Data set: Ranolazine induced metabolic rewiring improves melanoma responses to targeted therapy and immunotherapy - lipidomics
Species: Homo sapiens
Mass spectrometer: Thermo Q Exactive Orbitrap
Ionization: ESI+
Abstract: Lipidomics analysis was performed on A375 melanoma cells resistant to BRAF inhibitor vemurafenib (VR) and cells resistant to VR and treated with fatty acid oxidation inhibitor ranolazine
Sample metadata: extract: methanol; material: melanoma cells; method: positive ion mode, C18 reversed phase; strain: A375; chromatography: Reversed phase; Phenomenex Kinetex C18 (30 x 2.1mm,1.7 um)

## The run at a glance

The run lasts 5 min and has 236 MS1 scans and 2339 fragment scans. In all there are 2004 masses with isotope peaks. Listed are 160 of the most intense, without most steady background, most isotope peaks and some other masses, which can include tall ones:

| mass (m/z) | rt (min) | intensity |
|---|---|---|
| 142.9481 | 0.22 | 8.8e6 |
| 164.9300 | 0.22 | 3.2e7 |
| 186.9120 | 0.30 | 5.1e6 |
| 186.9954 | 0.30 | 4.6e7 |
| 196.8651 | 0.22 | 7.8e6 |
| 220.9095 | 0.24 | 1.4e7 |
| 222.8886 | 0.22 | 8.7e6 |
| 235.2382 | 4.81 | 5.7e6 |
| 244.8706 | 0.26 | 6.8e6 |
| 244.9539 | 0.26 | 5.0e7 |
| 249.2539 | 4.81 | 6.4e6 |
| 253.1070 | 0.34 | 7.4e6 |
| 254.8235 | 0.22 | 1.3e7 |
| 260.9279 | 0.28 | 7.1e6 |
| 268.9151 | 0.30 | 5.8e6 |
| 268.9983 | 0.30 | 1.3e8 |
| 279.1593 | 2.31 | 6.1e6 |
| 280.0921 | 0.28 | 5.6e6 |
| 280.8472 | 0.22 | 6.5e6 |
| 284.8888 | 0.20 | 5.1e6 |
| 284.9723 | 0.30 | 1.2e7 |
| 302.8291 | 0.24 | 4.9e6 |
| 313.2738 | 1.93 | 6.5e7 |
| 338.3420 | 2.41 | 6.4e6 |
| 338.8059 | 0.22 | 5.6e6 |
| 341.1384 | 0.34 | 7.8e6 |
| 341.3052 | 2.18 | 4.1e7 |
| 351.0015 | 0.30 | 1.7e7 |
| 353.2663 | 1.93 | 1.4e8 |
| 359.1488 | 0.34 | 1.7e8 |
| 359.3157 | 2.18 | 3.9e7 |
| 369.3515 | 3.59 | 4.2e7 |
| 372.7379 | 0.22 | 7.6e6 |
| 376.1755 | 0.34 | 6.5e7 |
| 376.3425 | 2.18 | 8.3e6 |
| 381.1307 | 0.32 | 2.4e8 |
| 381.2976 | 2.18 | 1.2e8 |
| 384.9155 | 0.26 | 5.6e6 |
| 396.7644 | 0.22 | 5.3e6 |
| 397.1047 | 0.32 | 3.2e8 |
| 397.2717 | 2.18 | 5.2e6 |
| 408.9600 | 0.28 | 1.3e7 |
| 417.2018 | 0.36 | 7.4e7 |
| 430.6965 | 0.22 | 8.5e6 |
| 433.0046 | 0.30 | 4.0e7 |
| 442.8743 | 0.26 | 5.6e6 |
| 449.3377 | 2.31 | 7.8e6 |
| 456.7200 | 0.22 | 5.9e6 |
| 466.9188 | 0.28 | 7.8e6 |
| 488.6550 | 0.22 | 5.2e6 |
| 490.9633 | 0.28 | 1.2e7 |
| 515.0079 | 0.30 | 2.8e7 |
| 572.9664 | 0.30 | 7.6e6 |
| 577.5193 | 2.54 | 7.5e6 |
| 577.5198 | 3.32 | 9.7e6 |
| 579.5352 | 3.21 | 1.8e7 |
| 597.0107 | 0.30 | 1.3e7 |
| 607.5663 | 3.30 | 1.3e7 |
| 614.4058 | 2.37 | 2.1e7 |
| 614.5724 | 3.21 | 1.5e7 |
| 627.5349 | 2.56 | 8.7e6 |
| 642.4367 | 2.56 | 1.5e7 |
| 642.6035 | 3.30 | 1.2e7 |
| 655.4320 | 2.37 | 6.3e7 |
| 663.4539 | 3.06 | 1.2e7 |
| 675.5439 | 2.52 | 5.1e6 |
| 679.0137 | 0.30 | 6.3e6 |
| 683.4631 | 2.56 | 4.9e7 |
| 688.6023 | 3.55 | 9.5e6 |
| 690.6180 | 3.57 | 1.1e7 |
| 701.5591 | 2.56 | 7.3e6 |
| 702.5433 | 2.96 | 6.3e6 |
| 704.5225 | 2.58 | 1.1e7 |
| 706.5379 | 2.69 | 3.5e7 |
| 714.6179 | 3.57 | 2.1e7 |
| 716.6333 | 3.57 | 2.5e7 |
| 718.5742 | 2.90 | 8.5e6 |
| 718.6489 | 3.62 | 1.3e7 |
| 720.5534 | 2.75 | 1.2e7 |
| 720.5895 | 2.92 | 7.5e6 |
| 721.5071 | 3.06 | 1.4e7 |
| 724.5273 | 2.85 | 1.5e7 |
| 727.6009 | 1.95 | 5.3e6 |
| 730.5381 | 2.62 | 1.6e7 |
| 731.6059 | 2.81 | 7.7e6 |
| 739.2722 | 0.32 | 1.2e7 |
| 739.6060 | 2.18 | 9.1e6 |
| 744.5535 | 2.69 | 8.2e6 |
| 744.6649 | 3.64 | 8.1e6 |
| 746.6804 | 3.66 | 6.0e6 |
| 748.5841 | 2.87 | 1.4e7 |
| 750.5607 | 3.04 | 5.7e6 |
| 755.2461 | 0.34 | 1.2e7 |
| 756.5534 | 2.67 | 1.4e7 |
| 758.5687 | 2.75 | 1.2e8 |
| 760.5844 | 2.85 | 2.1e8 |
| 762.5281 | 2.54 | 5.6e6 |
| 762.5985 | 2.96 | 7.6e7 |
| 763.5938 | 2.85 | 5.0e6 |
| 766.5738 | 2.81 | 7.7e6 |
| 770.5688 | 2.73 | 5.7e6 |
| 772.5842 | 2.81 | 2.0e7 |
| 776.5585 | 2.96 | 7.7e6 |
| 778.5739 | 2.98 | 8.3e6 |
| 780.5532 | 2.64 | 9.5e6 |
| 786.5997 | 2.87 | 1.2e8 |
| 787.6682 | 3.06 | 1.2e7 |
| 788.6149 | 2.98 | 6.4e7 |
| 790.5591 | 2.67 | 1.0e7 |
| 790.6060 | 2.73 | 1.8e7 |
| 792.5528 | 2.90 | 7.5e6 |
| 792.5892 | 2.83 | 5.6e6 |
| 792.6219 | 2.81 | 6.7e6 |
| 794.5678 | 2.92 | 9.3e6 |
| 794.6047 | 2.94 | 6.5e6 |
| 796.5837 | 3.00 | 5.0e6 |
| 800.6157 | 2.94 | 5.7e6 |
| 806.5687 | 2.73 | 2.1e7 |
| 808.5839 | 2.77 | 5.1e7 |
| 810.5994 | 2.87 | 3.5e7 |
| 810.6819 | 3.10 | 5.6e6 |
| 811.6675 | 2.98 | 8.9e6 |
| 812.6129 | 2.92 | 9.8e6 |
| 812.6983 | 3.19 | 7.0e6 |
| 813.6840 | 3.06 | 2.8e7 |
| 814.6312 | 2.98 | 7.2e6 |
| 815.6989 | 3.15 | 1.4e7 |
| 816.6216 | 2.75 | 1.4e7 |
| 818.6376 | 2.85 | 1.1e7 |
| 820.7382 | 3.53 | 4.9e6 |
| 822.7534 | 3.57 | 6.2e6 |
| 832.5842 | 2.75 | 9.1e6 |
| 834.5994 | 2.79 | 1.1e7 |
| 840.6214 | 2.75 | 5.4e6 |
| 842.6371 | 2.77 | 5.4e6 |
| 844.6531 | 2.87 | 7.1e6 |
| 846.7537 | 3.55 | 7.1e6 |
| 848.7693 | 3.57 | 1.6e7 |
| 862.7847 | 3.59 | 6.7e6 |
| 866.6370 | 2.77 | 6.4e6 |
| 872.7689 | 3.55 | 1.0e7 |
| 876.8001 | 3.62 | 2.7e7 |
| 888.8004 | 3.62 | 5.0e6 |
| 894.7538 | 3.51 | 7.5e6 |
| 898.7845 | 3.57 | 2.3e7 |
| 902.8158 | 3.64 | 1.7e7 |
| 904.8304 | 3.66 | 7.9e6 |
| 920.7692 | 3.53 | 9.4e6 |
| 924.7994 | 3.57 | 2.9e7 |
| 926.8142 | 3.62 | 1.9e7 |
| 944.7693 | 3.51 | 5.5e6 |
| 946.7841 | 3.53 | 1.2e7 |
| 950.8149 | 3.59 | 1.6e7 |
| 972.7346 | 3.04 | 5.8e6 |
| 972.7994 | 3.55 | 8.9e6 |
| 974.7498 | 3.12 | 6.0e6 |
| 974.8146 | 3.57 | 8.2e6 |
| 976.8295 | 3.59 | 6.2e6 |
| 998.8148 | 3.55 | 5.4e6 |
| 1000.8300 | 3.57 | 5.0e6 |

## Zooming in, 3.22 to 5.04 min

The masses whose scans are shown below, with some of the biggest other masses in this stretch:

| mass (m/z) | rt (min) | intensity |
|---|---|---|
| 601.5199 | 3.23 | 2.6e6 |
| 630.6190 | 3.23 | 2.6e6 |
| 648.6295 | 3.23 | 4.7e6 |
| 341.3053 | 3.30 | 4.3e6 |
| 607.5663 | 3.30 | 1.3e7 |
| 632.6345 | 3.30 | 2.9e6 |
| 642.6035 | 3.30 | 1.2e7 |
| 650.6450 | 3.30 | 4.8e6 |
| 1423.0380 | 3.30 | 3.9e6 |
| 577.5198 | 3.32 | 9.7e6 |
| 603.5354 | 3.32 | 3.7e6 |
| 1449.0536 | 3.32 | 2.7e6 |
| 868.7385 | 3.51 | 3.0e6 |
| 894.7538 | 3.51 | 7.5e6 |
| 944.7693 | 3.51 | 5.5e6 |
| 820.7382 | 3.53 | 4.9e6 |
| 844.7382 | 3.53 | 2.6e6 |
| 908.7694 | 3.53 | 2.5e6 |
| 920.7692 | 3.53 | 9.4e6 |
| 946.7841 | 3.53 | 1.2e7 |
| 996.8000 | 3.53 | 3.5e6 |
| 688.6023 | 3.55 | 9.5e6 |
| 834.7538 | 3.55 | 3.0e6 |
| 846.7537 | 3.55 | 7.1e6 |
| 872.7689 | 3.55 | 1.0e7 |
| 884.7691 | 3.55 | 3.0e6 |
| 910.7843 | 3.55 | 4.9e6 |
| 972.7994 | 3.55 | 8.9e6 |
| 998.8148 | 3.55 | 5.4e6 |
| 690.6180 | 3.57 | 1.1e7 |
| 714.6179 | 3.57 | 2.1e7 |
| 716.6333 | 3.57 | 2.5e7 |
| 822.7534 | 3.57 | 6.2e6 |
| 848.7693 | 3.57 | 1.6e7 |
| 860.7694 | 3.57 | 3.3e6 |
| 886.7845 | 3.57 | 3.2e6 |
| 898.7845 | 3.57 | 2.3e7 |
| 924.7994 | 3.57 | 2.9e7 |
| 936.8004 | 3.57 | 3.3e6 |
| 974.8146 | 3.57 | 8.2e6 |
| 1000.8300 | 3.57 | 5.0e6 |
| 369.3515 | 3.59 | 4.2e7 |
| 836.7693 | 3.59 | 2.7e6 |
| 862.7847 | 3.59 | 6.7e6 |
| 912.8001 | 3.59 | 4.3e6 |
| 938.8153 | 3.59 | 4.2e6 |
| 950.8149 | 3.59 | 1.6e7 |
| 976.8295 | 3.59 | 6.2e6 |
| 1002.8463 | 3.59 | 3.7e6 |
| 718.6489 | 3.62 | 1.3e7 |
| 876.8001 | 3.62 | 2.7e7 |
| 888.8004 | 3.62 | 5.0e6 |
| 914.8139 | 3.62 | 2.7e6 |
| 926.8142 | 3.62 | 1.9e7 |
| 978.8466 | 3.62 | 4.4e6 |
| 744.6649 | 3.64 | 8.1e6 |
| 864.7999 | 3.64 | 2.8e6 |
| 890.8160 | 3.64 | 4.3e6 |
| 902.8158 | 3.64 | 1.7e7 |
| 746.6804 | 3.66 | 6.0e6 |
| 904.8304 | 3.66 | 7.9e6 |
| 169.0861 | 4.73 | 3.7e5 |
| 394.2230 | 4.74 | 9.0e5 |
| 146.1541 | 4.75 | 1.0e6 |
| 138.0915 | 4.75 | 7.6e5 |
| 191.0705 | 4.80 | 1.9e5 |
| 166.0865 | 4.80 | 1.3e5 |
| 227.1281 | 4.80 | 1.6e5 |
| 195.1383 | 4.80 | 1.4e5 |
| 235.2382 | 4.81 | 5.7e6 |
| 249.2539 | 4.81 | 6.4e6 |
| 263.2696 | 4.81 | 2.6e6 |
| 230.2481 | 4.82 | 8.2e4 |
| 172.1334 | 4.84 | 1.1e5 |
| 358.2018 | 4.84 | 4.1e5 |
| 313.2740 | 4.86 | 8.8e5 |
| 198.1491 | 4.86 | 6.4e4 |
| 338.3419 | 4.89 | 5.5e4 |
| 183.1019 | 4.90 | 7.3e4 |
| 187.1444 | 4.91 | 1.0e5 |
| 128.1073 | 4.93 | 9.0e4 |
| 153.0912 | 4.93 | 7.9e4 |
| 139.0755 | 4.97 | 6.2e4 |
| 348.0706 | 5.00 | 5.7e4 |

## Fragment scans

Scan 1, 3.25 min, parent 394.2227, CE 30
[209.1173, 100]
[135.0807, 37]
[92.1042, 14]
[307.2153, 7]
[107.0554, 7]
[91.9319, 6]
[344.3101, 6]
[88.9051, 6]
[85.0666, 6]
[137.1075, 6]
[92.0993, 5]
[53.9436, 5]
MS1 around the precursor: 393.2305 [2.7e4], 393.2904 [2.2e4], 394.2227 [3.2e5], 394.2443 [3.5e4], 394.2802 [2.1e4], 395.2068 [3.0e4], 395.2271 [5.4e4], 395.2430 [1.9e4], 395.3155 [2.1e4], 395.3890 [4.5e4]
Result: The ion is C21H32NO6+. A better scan would help confirm this.

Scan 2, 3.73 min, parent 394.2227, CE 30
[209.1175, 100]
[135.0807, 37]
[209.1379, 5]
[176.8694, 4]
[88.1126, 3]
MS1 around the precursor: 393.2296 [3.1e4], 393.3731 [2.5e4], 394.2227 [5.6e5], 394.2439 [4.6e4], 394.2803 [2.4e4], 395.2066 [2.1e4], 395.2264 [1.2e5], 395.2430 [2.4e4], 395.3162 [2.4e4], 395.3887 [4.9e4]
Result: [M+NH4]+ of C21H28O6, probably Bisphenol A bis(2,3-dihydroxypropyl) ether, CC(C)(c1ccc(OCC(O)CO)cc1)c1ccc(OCC(O)CO)cc1. Confidence 0.85. Class: Benzene and substituted derivatives.
Assigned peaks:
- m/z 135.0807 C9H11O+
- m/z 209.1175 C12H17O3+ (C9H15NO3 lost)
Candidates for C21H28O6 [M+NH4]+, with the chance of each:
- Bisphenol A bis(2,3-dihydroxypropyl) ether, CC(C)(c1ccc(OCC(O)CO)cc1)c1ccc(OCC(O)CO)cc1, p=0.85
- not listed, p=0.15

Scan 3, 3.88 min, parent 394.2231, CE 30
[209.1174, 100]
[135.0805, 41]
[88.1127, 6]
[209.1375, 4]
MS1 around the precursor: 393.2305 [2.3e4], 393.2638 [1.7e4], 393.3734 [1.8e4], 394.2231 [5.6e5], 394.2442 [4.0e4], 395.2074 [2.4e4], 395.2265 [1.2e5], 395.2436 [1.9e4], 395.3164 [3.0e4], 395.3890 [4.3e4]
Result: [M+NH4]+ of C21H28O6, probably Bisphenol A bis(2,3-dihydroxypropyl) ether, CC(C)(c1ccc(OCC(O)CO)cc1)c1ccc(OCC(O)CO)cc1. Confidence 0.85. Class: Benzene and substituted derivatives.
Assigned peaks:
- m/z 135.0805 C9H11O+
- m/z 209.1174 C12H17O3+ (C9H15NO3 lost)
Candidates for C21H28O6 [M+NH4]+, with the chance of each:
- Bisphenol A bis(2,3-dihydroxypropyl) ether, CC(C)(c1ccc(OCC(O)CO)cc1)c1ccc(OCC(O)CO)cc1, p=0.85
- not listed, p=0.15

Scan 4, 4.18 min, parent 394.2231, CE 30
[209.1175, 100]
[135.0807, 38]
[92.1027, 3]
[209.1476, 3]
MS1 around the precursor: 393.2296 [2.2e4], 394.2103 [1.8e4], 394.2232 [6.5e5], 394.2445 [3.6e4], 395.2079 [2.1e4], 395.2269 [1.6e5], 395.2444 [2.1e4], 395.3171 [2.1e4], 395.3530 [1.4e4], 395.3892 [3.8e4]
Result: Tentatively Bisphenol A bis(2,3-dihydroxypropyl) ether, CC(C)(c1ccc(OCC(O)CO)cc1)c1ccc(OCC(O)CO)cc1 (C21H28O6, [M+NH4]+). Confidence 0.54.
Assigned peaks:
- m/z 135.0807 C9H11O+
- m/z 209.1175 C12H17O3+ (C9H15NO3 lost)
Candidates for C21H28O6 [M+NH4]+, with the chance of each:
- Bisphenol A bis(2,3-dihydroxypropyl) ether, CC(C)(c1ccc(OCC(O)CO)cc1)c1ccc(OCC(O)CO)cc1, p=0.54
- not listed, p=0.46

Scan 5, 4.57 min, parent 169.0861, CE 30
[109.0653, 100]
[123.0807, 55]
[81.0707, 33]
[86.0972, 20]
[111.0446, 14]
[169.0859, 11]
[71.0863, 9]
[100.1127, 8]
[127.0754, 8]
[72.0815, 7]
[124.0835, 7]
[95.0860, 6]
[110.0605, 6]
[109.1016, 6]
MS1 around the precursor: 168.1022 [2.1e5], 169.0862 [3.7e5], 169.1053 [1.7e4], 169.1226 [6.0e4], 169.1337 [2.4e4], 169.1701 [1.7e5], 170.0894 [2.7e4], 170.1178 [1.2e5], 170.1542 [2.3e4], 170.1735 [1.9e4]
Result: Level 4: C9H13O3+.
Assigned peaks:
- m/z 71.0863 C5H11+ (C4H2O3 lost)
- m/z 81.0707 C6H9+ (C3H4O3 lost)
- m/z 95.0860 C7H11+ (C2H2O3 lost)
- m/z 109.0653 C7H9O+ (C2H4O2 lost)
- m/z 111.0446 C6H7O2+ (C3H6O lost)
- m/z 123.0807 C8H11O+ (CH2O2 lost)
- m/z 127.0754 C7H11O2+ (C2H2O lost)
- m/z 169.0859 C9H13O3+ precursor

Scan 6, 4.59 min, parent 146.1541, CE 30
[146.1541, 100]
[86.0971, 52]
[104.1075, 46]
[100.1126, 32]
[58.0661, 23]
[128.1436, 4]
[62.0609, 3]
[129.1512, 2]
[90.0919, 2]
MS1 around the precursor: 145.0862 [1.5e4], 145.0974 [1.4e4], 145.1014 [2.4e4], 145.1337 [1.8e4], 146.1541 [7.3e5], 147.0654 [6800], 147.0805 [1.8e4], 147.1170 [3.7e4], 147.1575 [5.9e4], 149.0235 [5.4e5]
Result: C8H20NO+; most likely C8H19NO as [M+H]+. No structure assigned. Confidence 0.90. Class: Organonitrogen compounds.
Assigned peaks:
- m/z 58.0661 C3H8N+ (C5H12O lost)
- m/z 62.0609 C2H8NO+ (C6H12 lost)
- m/z 86.0971 C5H12N+ (C3H8O lost)
- m/z 90.0919 C4H12NO+ (C4H8 lost)
- m/z 100.1126 C6H14N+ (C2H6O lost)
- m/z 104.1075 C5H14NO+ (C3H6 lost)
- m/z 128.1436 C8H18N+ (H2O lost)
- m/z 146.1541 C8H20NO+ precursor
Candidates for C8H19NO [M+H]+, with the chance of each:
- N-ethyl-N-propylpropan-1-amine oxide, CCC[N+]([O-])(CC)CCC, p=0.31
- CCCC[N+](C)([O-])CCC (in silico), p=0.06
- not listed, p=0.63

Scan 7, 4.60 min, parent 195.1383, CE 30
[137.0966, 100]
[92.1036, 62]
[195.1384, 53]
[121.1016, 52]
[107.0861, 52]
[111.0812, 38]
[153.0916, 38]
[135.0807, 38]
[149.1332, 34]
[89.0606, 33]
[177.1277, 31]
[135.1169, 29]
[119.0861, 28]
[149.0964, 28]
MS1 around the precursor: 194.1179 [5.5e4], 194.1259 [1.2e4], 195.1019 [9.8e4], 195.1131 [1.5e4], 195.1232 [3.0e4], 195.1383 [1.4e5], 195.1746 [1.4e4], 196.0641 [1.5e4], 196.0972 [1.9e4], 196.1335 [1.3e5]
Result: The ion is C12H19O2+. Confidence 1.00.
Assigned peaks:
- m/z 107.0861 C8H11+ (C4H8O2 lost)
- m/z 111.0812 C7H11O+ (C5H8O lost)
- m/z 119.0861 C9H11+ (C3H8O2 lost)
- m/z 121.1016 C9H13+ (C3H6O2 lost)
- m/z 135.0807 C9H11O+ (C3H8O lost)
- m/z 135.1169 C10H15+ (C2H4O2 lost)
- m/z 137.0966 C9H13O+ (C3H6O lost)
- m/z 149.0964 C10H13O+ (C2H6O lost)
- m/z 149.1332 C11H17+ (CH2O2 lost)
- m/z 153.0916 C9H13O2+ (C3H6 lost)
- m/z 177.1277 C12H17O+ (H2O lost)
- m/z 195.1384 C12H19O2+ precursor

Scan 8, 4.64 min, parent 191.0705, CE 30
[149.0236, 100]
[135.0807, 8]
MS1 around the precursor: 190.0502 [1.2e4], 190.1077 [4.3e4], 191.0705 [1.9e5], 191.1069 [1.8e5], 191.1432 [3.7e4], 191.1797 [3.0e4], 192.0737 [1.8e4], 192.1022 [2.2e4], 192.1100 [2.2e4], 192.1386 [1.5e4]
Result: The ion is C11H11O3+. Confidence 0.96.
Assigned peaks:
- m/z 135.0807 C9H11O+ (C2O2 lost)
- m/z 149.0236 C8H5O3+ (C3H6 lost)
Candidates for C11H12O4 [M+H-H2O]+, with the chance of each:
- 2-propoxycarbonylbenzoic acid, CCCOC(=O)c1ccccc1C(=O)O, p=0.18
- not listed, p=0.82

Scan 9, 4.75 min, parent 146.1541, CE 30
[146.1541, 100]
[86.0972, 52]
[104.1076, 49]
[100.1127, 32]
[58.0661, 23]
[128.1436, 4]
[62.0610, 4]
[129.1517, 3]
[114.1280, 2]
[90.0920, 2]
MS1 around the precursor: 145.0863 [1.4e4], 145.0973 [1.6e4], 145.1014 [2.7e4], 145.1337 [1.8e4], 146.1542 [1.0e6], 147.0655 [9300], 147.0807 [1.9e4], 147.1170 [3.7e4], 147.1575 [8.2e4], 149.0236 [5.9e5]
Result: C8H20NO+; most likely C8H19NO as [M+H]+. No structure assigned. Confidence 0.90. Class: Organonitrogen compounds.
Assigned peaks:
- m/z 58.0661 C3H8N+ (C5H12O lost)
- m/z 62.0610 C2H8NO+ (C6H12 lost)
- m/z 86.0972 C5H12N+ (C3H8O lost)
- m/z 100.1127 C6H14N+ (C2H6O lost)
- m/z 104.1076 C5H14NO+ (C3H6 lost)
- m/z 114.1280 C7H16N+ (CH4O lost)
- m/z 128.1436 C8H18N+ (H2O lost)
- m/z 146.1541 C8H20NO+ precursor
Candidates for C8H19NO [M+H]+, with the chance of each:
- N-ethyl-N-propylpropan-1-amine oxide, CCC[N+]([O-])(CC)CCC, p=0.31
- CCCC[N+](C)([O-])CCC (in silico), p=0.06
- not listed, p=0.63

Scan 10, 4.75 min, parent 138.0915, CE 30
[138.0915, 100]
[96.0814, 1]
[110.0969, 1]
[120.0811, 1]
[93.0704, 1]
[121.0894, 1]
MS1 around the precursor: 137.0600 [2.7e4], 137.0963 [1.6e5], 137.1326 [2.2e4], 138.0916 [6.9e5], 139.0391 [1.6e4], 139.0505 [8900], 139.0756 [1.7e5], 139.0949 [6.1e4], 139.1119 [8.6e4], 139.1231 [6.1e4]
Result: The ion is C8H12NO+. Confidence 0.98.
Assigned peaks:
- m/z 93.0704 C7H9+ (CH3NO lost)
- m/z 96.0814 C6H10N+ (C2H2O lost)
- m/z 110.0969 C7H12N+ (CO lost)
- m/z 120.0811 C8H10N+ (H2O lost)
- m/z 121.0894 C8H11N+•
- m/z 138.0915 C8H12NO+ precursor

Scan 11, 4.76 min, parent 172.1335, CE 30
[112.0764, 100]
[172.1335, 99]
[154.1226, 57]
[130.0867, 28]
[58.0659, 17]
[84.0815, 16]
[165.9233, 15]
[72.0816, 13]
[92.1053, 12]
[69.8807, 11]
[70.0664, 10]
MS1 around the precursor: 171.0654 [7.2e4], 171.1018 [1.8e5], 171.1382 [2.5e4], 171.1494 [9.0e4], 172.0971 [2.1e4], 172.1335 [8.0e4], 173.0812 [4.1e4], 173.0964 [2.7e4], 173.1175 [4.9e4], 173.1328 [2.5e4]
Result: C9H18NO2+; most likely C9H17NO2 as [M+H]+. No structure assigned. Confidence 0.92.
Assigned peaks:
- m/z 58.0659 C3H8N+ (C6H10O2 lost)
- m/z 70.0664 C4H8N+ (C5H10O2 lost)
- m/z 72.0816 C4H10N+ (C5H8O2 lost)
- m/z 84.0815 C5H10N+ (C4H8O2 lost)
- m/z 112.0764 C6H10NO+ (C3H8O lost)
- m/z 130.0867 C6H12NO2+ (C3H6 lost)
- m/z 154.1226 C9H16NO+ (H2O lost)
- m/z 172.1335 C9H18NO2+ precursor

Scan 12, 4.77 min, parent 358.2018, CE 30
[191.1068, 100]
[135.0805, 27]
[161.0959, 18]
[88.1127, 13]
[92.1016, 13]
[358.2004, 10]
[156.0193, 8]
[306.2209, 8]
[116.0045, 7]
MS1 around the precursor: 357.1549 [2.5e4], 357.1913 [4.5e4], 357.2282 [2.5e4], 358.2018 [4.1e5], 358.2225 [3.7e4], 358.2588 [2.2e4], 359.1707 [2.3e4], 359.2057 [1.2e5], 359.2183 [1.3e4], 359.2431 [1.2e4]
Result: Best structure, with high confidence: Bisphenol A diglycidyl ether, CC(C)(c1ccc(OCC2CO2)cc1)c1ccc(OCC2CO2)cc1 (C21H24O4, [M+NH4]+). Confidence 0.93.
Assigned peaks:
- m/z 135.0805 C9H11O+
- m/z 191.1068 C12H15O2+ (C9H13NO2 lost)
- m/z 358.2004 C21H28NO4+ precursor
Candidates for C21H24O4 [M+NH4]+, with the chance of each:
- Bisphenol A diglycidyl ether, CC(C)(c1ccc(OCC2CO2)cc1)c1ccc(OCC2CO2)cc1, p=0.93
- not listed, p=0.07

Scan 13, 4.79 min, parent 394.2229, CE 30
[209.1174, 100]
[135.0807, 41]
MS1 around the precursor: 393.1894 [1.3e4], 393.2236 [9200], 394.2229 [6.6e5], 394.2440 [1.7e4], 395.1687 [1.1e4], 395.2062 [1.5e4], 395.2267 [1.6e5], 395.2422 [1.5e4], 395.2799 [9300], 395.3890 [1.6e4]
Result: Best structure, with high confidence: Bisphenol A bis(2,3-dihydroxypropyl) ether, CC(C)(c1ccc(OCC(O)CO)cc1)c1ccc(OCC(O)CO)cc1 (C21H28O6, [M+NH4]+). Confidence 1.00. Class: Benzene and substituted derivatives.
Assigned peaks:
- m/z 135.0807 C9H11O+
- m/z 209.1174 C12H17O3+ (C9H15NO3 lost)
Candidates for C21H28O6 [M+NH4]+, with the chance of each:
- Bisphenol A bis(2,3-dihydroxypropyl) ether, CC(C)(c1ccc(OCC(O)CO)cc1)c1ccc(OCC(O)CO)cc1, p=1.00
- not listed, p=0.00

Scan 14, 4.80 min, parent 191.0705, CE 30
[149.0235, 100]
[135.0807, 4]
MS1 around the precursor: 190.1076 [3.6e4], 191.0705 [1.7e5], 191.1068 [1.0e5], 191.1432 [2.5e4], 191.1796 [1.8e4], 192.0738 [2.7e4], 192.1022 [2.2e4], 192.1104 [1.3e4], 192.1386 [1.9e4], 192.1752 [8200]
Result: The ion is C11H11O3+. Confidence 0.99.
Assigned peaks:
- m/z 135.0807 C9H11O+ (C2O2 lost)
- m/z 149.0235 C8H5O3+ (C3H6 lost)
Candidates for C11H12O4 [M+H-H2O]+, with the chance of each:
- 2-propoxycarbonylbenzoic acid, CCCOC(=O)c1ccccc1C(=O)O, p=0.40
- not listed, p=0.60

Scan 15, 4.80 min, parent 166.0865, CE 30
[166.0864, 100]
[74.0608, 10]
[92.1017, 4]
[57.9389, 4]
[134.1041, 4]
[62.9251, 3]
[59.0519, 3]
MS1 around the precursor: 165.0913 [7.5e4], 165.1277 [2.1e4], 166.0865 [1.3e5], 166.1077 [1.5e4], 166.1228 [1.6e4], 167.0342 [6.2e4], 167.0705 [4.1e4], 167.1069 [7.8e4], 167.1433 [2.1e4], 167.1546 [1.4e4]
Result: Best ion formula, uncertain: C9H12NO2+.

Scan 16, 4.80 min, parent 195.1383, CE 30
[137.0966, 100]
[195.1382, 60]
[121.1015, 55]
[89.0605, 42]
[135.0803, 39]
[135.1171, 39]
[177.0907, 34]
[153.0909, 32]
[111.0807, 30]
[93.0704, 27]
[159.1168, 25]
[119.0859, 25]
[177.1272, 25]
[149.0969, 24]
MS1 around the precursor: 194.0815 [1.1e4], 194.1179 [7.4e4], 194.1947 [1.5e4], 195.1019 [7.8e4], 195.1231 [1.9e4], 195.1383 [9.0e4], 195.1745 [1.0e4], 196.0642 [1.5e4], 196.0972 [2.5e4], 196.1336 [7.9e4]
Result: C12H19O2+; most likely C12H18O2 as [M+H]+. No structure assigned. Confidence 0.92.
Assigned peaks:
- m/z 93.0704 C7H9+ (C5H10O2 lost)
- m/z 111.0807 C7H11O+ (C5H8O lost)
- m/z 119.0859 C9H11+ (C3H8O2 lost)
- m/z 121.1015 C9H13+ (C3H6O2 lost)
- m/z 135.0803 C9H11O+ (C3H8O lost)
- m/z 135.1171 C10H15+ (C2H4O2 lost)
- m/z 137.0966 C9H13O+ (C3H6O lost)
- m/z 149.0969 C10H13O+ (C2H6O lost)
- m/z 153.0909 C9H13O2+ (C3H6 lost)
- m/z 159.1168 C12H15+ (2 H2O lost)
- m/z 195.1382 C12H19O2+ precursor

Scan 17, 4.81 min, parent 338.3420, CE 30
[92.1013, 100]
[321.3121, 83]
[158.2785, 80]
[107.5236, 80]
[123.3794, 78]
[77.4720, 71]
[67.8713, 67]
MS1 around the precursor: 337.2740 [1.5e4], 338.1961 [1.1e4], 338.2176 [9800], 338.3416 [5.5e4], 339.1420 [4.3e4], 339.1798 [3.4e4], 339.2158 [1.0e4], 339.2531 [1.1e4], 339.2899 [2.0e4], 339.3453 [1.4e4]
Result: The ion is C22H44NO+. A better scan would help confirm this. Some main peaks are unassigned, so the spectrum may be mixed.

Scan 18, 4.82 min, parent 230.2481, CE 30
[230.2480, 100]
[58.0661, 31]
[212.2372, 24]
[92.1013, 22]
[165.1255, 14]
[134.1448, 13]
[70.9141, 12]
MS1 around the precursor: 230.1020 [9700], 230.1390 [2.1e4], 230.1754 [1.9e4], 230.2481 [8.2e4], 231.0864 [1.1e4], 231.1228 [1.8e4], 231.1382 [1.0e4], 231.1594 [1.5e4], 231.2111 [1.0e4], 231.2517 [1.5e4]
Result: The ion is C14H32NO+.

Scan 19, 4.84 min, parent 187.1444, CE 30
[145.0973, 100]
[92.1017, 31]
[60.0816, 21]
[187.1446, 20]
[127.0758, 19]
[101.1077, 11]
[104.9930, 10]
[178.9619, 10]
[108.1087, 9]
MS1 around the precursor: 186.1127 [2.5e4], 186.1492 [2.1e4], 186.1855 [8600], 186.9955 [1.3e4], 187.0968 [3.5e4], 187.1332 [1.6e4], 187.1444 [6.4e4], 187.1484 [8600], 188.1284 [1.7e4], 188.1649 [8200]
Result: The ion is C9H19N2O2+. Another ion of the same compound would help confirm this. Confidence 0.94.
Assigned peaks:
- m/z 60.0816 C3H10N+ (C6H9NO2 lost)
- m/z 101.1077 C5H13N2+ (C4H6O2 lost)
- m/z 127.0758 C7H11O2+ (C2H8N2 lost)
- m/z 145.0973 C6H13N2O2+ (C3H6 lost)
- m/z 187.1446 C9H19N2O2+ precursor

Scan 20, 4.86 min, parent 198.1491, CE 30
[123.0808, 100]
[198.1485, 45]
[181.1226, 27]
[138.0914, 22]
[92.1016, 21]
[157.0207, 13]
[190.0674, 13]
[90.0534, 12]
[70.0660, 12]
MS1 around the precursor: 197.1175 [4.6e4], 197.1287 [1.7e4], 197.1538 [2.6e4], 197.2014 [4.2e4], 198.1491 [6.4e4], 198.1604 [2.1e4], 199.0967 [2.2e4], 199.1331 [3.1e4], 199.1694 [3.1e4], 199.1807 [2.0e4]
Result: The ion is C11H20NO2+. Confidence 0.99.
Assigned peaks:
- m/z 70.0660 C4H8N+ (C7H12O2 lost)
- m/z 123.0808 C8H11O+ (C3H9NO lost)
- m/z 138.0914 C8H12NO+ (C3H8O lost)
- m/z 181.1226 C11H17O2+ (NH3 lost)
- m/z 198.1485 C11H20NO2+ precursor

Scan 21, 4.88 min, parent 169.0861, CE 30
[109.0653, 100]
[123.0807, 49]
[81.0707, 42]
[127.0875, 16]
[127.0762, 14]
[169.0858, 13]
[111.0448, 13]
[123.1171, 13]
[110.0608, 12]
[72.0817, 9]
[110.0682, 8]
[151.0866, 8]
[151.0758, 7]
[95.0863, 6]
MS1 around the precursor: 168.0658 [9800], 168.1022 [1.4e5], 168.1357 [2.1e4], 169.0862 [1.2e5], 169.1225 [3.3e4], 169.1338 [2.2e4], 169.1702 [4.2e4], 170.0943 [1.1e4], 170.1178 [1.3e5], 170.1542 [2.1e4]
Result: C9H13O3+; most likely C9H12O3 as [M+H]+. No structure assigned. Confidence 0.93.
Assigned peaks:
- m/z 81.0707 C6H9+ (C3H4O3 lost)
- m/z 95.0863 C7H11+ (C2H2O3 lost)
- m/z 109.0653 C7H9O+ (C2H4O2 lost)
- m/z 111.0448 C6H7O2+ (C3H6O lost)
- m/z 123.0807 C8H11O+ (CH2O2 lost)
- m/z 127.0762 C7H11O2+ (C2H2O lost)
- m/z 151.0758 C9H11O2+ (H2O lost)
- m/z 169.0858 C9H13O3+ precursor
Candidates for C9H12O3 [M+H]+, with the chance of each:
- 3-methyl-2-(3-oxobutyl)-2H-furan-5-one, CC(=O)CCC1OC(=O)C=C1C, p=0.22
- 3,5-dimethyl-5-(2-oxopropyl)furan-2-one, CC(=O)CC1(C)C=C(C)C(=O)O1, p=0.10
- CC(=O)CCC1=C(C)COC1=O (in silico), p=0.05
- not listed, p=0.63

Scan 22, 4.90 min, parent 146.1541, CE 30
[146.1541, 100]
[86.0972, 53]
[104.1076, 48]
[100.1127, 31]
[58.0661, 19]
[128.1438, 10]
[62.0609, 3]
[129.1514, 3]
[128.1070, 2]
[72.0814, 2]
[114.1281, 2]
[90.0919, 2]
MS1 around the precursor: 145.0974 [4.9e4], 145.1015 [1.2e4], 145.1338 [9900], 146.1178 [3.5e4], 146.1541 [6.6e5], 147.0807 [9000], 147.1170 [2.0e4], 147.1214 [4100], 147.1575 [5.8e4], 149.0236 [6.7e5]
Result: The ion is C8H20NO+. Confidence 1.00.
Assigned peaks:
- m/z 58.0661 C3H8N+ (C5H12O lost)
- m/z 62.0609 C2H8NO+ (C6H12 lost)
- m/z 72.0814 C4H10N+ (C4H10O lost)
- m/z 86.0972 C5H12N+ (C3H8O lost)
- m/z 100.1127 C6H14N+ (C2H6O lost)
- m/z 104.1076 C5H14NO+ (C3H6 lost)
- m/z 128.1438 C8H18N+ (H2O lost)
- m/z 146.1541 C8H20NO+ precursor

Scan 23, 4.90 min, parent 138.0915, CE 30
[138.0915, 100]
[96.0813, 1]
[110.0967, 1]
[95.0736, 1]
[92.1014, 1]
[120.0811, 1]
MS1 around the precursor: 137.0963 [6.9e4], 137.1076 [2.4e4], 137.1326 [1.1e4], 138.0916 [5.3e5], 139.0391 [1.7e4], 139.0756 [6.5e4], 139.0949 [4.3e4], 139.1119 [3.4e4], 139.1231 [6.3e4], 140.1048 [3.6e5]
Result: The ion is C8H12NO+. Confidence 0.99.
Assigned peaks:
- m/z 96.0813 C6H10N+ (C2H2O lost)
- m/z 110.0967 C7H12N+ (CO lost)
- m/z 120.0811 C8H10N+ (H2O lost)
- m/z 138.0915 C8H12NO+ precursor

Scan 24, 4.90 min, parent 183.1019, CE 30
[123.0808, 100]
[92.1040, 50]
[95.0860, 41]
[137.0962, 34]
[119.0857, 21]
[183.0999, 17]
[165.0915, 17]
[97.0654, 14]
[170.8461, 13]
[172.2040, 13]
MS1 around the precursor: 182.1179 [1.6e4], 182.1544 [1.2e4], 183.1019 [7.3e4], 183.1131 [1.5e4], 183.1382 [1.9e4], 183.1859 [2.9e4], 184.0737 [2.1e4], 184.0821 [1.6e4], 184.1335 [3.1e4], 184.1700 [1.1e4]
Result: The ion is C10H15O3+. Confidence 0.98.
Assigned peaks:
- m/z 95.0860 C7H11+ (C3H4O3 lost)
- m/z 97.0654 C6H9O+ (C4H6O2 lost)
- m/z 119.0857 C9H11+ (CH2O2 + H2O lost)
- m/z 123.0808 C8H11O+ (C2H4O2 lost)
- m/z 137.0962 C9H13O+ (CH2O2 lost)
- m/z 165.0915 C10H13O2+ (H2O lost)
Candidates for C10H14O3 [M+H]+, with the chance of each:
- 3-oxaspiro[5.5]undecane-2,4-dione, O=C1CC2(CCCCC2)CC(=O)O1, p=0.26
- not listed, p=0.74

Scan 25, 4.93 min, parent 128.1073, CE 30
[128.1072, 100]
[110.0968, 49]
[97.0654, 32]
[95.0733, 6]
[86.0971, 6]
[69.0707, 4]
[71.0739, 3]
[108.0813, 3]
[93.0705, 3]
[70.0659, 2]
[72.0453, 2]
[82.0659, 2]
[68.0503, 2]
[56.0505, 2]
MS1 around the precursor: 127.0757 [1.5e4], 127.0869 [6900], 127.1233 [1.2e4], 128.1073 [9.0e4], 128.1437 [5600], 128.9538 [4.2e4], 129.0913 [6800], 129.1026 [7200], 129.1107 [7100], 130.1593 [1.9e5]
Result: C7H14NO+; most likely C7H13NO as [M+H]+. No structure assigned. Confidence 0.91.
Assigned peaks:
- m/z 56.0505 C3H6N+ (C4H8O lost)
- m/z 68.0503 C4H6N+ (C3H8O lost)
- m/z 69.0707 C5H9+ (C2H5NO lost)
- m/z 70.0659 C4H8N+ (C3H6O lost)
- m/z 72.0453 C3H6NO+ (C4H8 lost)
- m/z 82.0659 C5H8N+ (C2H6O lost)
- m/z 86.0971 C5H12N+ (C2H2O lost)
- m/z 93.0705 C7H9+ (H2O + NH3 lost)
- m/z 97.0654 C6H9O+ (CH5N lost)
- m/z 110.0968 C7H12N+ (H2O lost)
- m/z 128.1072 C7H14NO+ precursor
Candidates for C7H13NO [M+H]+, with the chance of each:
- 5-methyliminohexan-2-one, CN=C(C)CCC(C)=O, p=0.21
- not listed, p=0.79

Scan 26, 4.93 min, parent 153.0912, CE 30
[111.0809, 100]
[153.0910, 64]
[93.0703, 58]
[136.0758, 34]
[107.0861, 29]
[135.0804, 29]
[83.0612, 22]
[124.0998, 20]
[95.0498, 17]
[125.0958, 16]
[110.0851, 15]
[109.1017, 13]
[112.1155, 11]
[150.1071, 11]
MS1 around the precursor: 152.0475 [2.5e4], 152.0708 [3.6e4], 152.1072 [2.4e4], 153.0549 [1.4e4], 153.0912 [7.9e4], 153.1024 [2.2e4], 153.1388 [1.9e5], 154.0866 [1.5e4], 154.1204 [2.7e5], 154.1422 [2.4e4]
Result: The ion is C9H13O2+. Confidence 0.99.
Assigned peaks:
- m/z 93.0703 C7H9+ (C2H4O2 lost)
- m/z 95.0498 C6H7O+ (C3H6O lost)
- m/z 107.0861 C8H11+ (CH2O2 lost)
- m/z 109.1017 C8H13+ (CO2 lost)
- m/z 111.0809 C7H11O+ (C2H2O lost)
- m/z 135.0804 C9H11O+ (H2O lost)
- m/z 153.0910 C9H13O2+ precursor

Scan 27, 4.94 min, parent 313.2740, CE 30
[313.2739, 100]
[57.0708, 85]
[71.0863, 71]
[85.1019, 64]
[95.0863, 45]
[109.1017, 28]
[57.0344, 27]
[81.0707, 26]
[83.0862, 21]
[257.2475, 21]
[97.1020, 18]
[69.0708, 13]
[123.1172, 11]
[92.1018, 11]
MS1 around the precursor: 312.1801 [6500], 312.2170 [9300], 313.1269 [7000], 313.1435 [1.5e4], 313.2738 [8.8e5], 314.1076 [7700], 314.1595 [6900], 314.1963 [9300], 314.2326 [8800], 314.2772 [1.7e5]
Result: The ion is C19H37O3+. Confidence 1.00.
Assigned peaks:
- m/z 57.0344 C3H5O+
- m/z 57.0708 C4H9+
- m/z 69.0708 C5H9+
- m/z 71.0863 C5H11+
- m/z 81.0707 C6H9+
- m/z 83.0862 C6H11+
- m/z 85.1019 C6H13+
- m/z 95.0863 C7H11+
- m/z 97.1020 C7H13+
- m/z 109.1017 C8H13+
- m/z 123.1172 C9H15+ (C10H22O3 lost)
- m/z 313.2739 C19H37O3+ precursor

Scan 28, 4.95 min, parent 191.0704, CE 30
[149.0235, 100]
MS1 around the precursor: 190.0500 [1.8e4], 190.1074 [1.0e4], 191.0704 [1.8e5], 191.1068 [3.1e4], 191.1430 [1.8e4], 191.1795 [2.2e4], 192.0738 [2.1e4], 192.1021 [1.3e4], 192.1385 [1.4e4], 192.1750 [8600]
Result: Best ion formula, uncertain: C11H11O3+. Confidence 0.81.
Assigned peaks:
- m/z 149.0235 C8H5O3+ (C3H6 lost)

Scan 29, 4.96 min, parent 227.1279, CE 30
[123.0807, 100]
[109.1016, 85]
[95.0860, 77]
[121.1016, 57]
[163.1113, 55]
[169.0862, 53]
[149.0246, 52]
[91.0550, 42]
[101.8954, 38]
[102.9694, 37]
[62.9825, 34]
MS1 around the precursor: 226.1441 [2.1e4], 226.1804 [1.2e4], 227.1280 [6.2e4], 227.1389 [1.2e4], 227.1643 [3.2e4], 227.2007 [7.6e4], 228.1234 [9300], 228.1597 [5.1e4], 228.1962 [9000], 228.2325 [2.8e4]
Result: The ion is C12H19O4+. Confidence 0.93.
Assigned peaks:
- m/z 91.0550 C7H7+ (C5H12O4 lost)
- m/z 95.0860 C7H11+ (C5H8O4 lost)
- m/z 109.1016 C8H13+ (C4H6O4 lost)
- m/z 121.1016 C9H13+ (C3H6O4 lost)
- m/z 123.0807 C8H11O+ (C4H8O3 lost)
- m/z 169.0862 C9H13O3+ (C3H6O lost)

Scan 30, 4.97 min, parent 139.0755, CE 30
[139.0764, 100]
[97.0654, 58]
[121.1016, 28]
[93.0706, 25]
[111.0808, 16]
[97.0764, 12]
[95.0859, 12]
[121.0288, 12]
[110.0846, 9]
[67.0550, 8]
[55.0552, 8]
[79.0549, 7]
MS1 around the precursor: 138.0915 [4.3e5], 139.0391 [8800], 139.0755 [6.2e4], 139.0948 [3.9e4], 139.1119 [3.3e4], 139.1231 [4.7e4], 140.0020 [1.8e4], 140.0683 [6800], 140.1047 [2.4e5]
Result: The ion is C8H11O2+. Confidence 1.00.
Assigned peaks:
- m/z 55.0552 C4H7+ (C4H4O2 lost)
- m/z 67.0550 C5H7+ (C3H4O2 lost)
- m/z 79.0549 C6H7+ (C2H4O2 lost)
- m/z 93.0706 C7H9+ (CH2O2 lost)
- m/z 95.0859 C7H11+ (CO2 lost)
- m/z 97.0654 C6H9O+ (C2H2O lost)
- m/z 111.0808 C7H11O+ (CO lost)
- m/z 139.0764 C8H11O2+ precursor
Candidates for C8H10O2 [M+H]+, with the chance of each:
- 2-Acetyl-3,5-dimethylfuran, CC(=O)c1oc(C)cc1C, p=0.05
- 3-Acetyl-2,5-dimethylfuran, CC(=O)c1cc(C)oc1C, p=0.05
- 1-(4,5-dimethylfuran-2-yl)ethanone, CC(=O)c1cc(C)c(C)o1, p=0.04
- [(E)-hex-2-en-4-ynyl] acetate, CC#CC=CCOC(C)=O, p=0.03
- not listed, p=0.83

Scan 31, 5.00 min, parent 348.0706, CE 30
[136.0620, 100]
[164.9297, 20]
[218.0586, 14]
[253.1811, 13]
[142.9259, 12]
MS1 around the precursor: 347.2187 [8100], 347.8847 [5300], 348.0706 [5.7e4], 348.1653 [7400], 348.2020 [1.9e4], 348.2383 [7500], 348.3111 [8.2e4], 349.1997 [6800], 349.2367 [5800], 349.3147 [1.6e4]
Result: C10H15N5O7P+; most likely C10H14N5O7P as [M+H]+. No structure assigned. Confidence 0.71. The spectrum may be mixed.
Assigned peaks:
- m/z 218.0586 C8H13NO4P+ (C2H2N4O3 lost)
Candidates for C10H14N5O7P [M+H]+, with the chance of each:
- 2'-Adenylic acid, Nc1ncnc2c1ncn2C1OC(CO)C(O)C1OP(=O)(O)O, p=0.26
- adenosine 5'-monophosphate, Nc1ncnc2c1ncn2C1OC(COP(=O)(O)O)C(O)C1O, p=0.04
- 3'-AMP, Nc1ncnc2c1ncn2C1OC(CO)C(OP(=O)(O)O)C1O, p=0.03
- not listed, p=0.67

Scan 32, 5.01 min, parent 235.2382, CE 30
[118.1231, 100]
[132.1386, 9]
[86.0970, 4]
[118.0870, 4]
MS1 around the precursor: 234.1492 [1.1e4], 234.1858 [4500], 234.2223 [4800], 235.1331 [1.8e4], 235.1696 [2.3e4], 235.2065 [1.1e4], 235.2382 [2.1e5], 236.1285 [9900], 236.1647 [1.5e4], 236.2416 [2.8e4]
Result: Possibly a dimer of the ion at 118.1231. Fragments with one fitting formula: 132.1386 C7H18NO+, 118.1231 C6H16NO+. Formula: undetermined. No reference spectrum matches.

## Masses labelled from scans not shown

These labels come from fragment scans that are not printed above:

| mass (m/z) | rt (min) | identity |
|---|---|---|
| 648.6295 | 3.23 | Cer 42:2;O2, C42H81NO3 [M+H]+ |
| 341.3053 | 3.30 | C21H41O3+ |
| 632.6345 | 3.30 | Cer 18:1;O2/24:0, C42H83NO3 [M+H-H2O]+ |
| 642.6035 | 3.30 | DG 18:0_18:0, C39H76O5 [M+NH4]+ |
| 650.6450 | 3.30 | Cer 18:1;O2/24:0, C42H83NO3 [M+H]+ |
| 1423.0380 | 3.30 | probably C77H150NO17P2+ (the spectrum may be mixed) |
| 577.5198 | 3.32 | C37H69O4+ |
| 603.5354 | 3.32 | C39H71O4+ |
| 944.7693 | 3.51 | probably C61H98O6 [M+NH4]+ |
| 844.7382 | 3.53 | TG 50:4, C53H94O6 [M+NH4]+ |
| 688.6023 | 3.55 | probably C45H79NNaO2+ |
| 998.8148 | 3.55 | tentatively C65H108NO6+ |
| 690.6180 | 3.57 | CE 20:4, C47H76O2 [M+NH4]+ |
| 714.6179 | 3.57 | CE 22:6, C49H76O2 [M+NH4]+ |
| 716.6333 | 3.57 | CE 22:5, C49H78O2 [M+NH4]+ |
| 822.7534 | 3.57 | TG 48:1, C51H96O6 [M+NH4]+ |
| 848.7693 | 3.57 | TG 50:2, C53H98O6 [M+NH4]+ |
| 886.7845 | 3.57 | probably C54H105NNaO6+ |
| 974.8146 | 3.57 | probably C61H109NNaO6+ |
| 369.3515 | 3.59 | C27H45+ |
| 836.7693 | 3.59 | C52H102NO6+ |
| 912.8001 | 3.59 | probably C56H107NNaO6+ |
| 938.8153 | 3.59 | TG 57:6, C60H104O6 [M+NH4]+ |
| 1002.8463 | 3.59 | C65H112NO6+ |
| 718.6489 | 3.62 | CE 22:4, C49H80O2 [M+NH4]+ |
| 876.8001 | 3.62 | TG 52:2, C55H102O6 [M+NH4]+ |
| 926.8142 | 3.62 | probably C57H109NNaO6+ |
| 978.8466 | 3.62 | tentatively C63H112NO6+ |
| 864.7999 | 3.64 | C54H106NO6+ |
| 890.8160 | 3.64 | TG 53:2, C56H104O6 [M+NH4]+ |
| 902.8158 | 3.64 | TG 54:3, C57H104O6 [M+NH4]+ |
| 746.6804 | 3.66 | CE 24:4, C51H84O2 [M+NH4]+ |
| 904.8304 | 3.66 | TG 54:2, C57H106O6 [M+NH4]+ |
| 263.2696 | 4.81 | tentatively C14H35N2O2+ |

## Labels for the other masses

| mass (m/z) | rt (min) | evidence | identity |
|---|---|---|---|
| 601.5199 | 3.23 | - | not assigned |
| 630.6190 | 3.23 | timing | probably [M+H-H2O]+ of the molecule that gives 648.6295 (Cer 42:2;O2) |
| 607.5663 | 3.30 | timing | probably [M+H-H2O]+ of the molecule that gives 642.6035 (DG 18:0_18:0) |
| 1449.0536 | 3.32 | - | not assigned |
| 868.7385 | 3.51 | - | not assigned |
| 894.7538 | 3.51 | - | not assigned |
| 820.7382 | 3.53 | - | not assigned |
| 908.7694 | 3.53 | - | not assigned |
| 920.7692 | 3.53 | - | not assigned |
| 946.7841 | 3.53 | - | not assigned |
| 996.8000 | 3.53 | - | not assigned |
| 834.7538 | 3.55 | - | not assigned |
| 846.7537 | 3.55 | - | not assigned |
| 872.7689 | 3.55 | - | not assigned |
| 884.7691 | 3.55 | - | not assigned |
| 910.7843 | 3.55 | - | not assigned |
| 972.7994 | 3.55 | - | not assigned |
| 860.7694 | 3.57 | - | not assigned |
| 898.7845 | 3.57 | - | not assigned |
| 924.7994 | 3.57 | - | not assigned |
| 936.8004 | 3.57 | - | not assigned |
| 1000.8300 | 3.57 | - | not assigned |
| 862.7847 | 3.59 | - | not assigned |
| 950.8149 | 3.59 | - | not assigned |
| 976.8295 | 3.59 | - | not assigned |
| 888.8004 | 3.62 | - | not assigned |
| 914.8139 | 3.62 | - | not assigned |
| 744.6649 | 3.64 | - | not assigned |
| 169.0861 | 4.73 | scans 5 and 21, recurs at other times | probably C9H12O3 [M+H]+ (perhaps background, or a peak's tail) |
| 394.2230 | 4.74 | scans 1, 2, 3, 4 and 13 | likely Bisphenol A bis(2,3-dihydroxypropyl) ether, C21H28O6 [M+NH4]+, usually a lab contaminant |
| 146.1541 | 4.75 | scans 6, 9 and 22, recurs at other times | probably C8H19NO [M+H]+ (perhaps background, or a peak's tail) |
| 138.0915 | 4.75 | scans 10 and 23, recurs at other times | C8H12NO+ (perhaps background, or a peak's tail) |
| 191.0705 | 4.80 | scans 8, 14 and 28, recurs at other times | C11H11O3+ (perhaps background, or a peak's tail) |
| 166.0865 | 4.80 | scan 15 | tentatively C9H12NO2+ |
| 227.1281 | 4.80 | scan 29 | C12H19O4+ |
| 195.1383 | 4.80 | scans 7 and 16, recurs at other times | probably C12H18O2 [M+H]+ (perhaps background, or a peak's tail) |
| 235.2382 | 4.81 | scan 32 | not assigned |
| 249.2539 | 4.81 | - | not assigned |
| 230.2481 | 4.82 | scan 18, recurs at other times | probably C14H32NO+ (perhaps background, or a peak's tail) |
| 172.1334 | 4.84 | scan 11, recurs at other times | probably C9H17NO2 [M+H]+ (perhaps background, or a peak's tail) |
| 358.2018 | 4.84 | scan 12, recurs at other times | Bisphenol A diglycidyl ether, C21H24O4 [M+NH4]+, usually a lab contaminant (perhaps background, or a peak's tail) |
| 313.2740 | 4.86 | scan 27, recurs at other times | C19H37O3+ (perhaps background, or a peak's tail) |
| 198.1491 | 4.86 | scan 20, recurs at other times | C11H20NO2+ (perhaps background, or a peak's tail) |
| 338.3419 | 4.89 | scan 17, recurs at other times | probably C22H44NO+ (the spectrum may be mixed) (perhaps background, or a peak's tail) |
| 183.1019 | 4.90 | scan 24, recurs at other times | C10H15O3+ (perhaps background, or a peak's tail) |
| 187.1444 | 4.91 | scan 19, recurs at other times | probably C9H19N2O2+ (perhaps background, or a peak's tail) |
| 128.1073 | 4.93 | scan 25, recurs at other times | probably C7H13NO [M+H]+ (perhaps background, or a peak's tail) |
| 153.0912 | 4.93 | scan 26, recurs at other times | C9H13O2+ (perhaps background, or a peak's tail) |
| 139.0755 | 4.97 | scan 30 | C8H11O2+ |
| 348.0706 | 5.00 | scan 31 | probably C10H14N5O7P [M+H]+ (the spectrum may be mixed) |

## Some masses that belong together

- At 3.23 min, 2 masses probably come from one molecule, Cer 42:2;O2 (C42H81NO3): 648.6295 [M+H]+ and 630.6190 [M+H-H2O]+.
- At 3.30 min, 2 masses probably come from one molecule, DG 18:0_18:0 (C39H76O5): 642.6035 [M+NH4]+ and 607.5663 [M+H-H2O]+.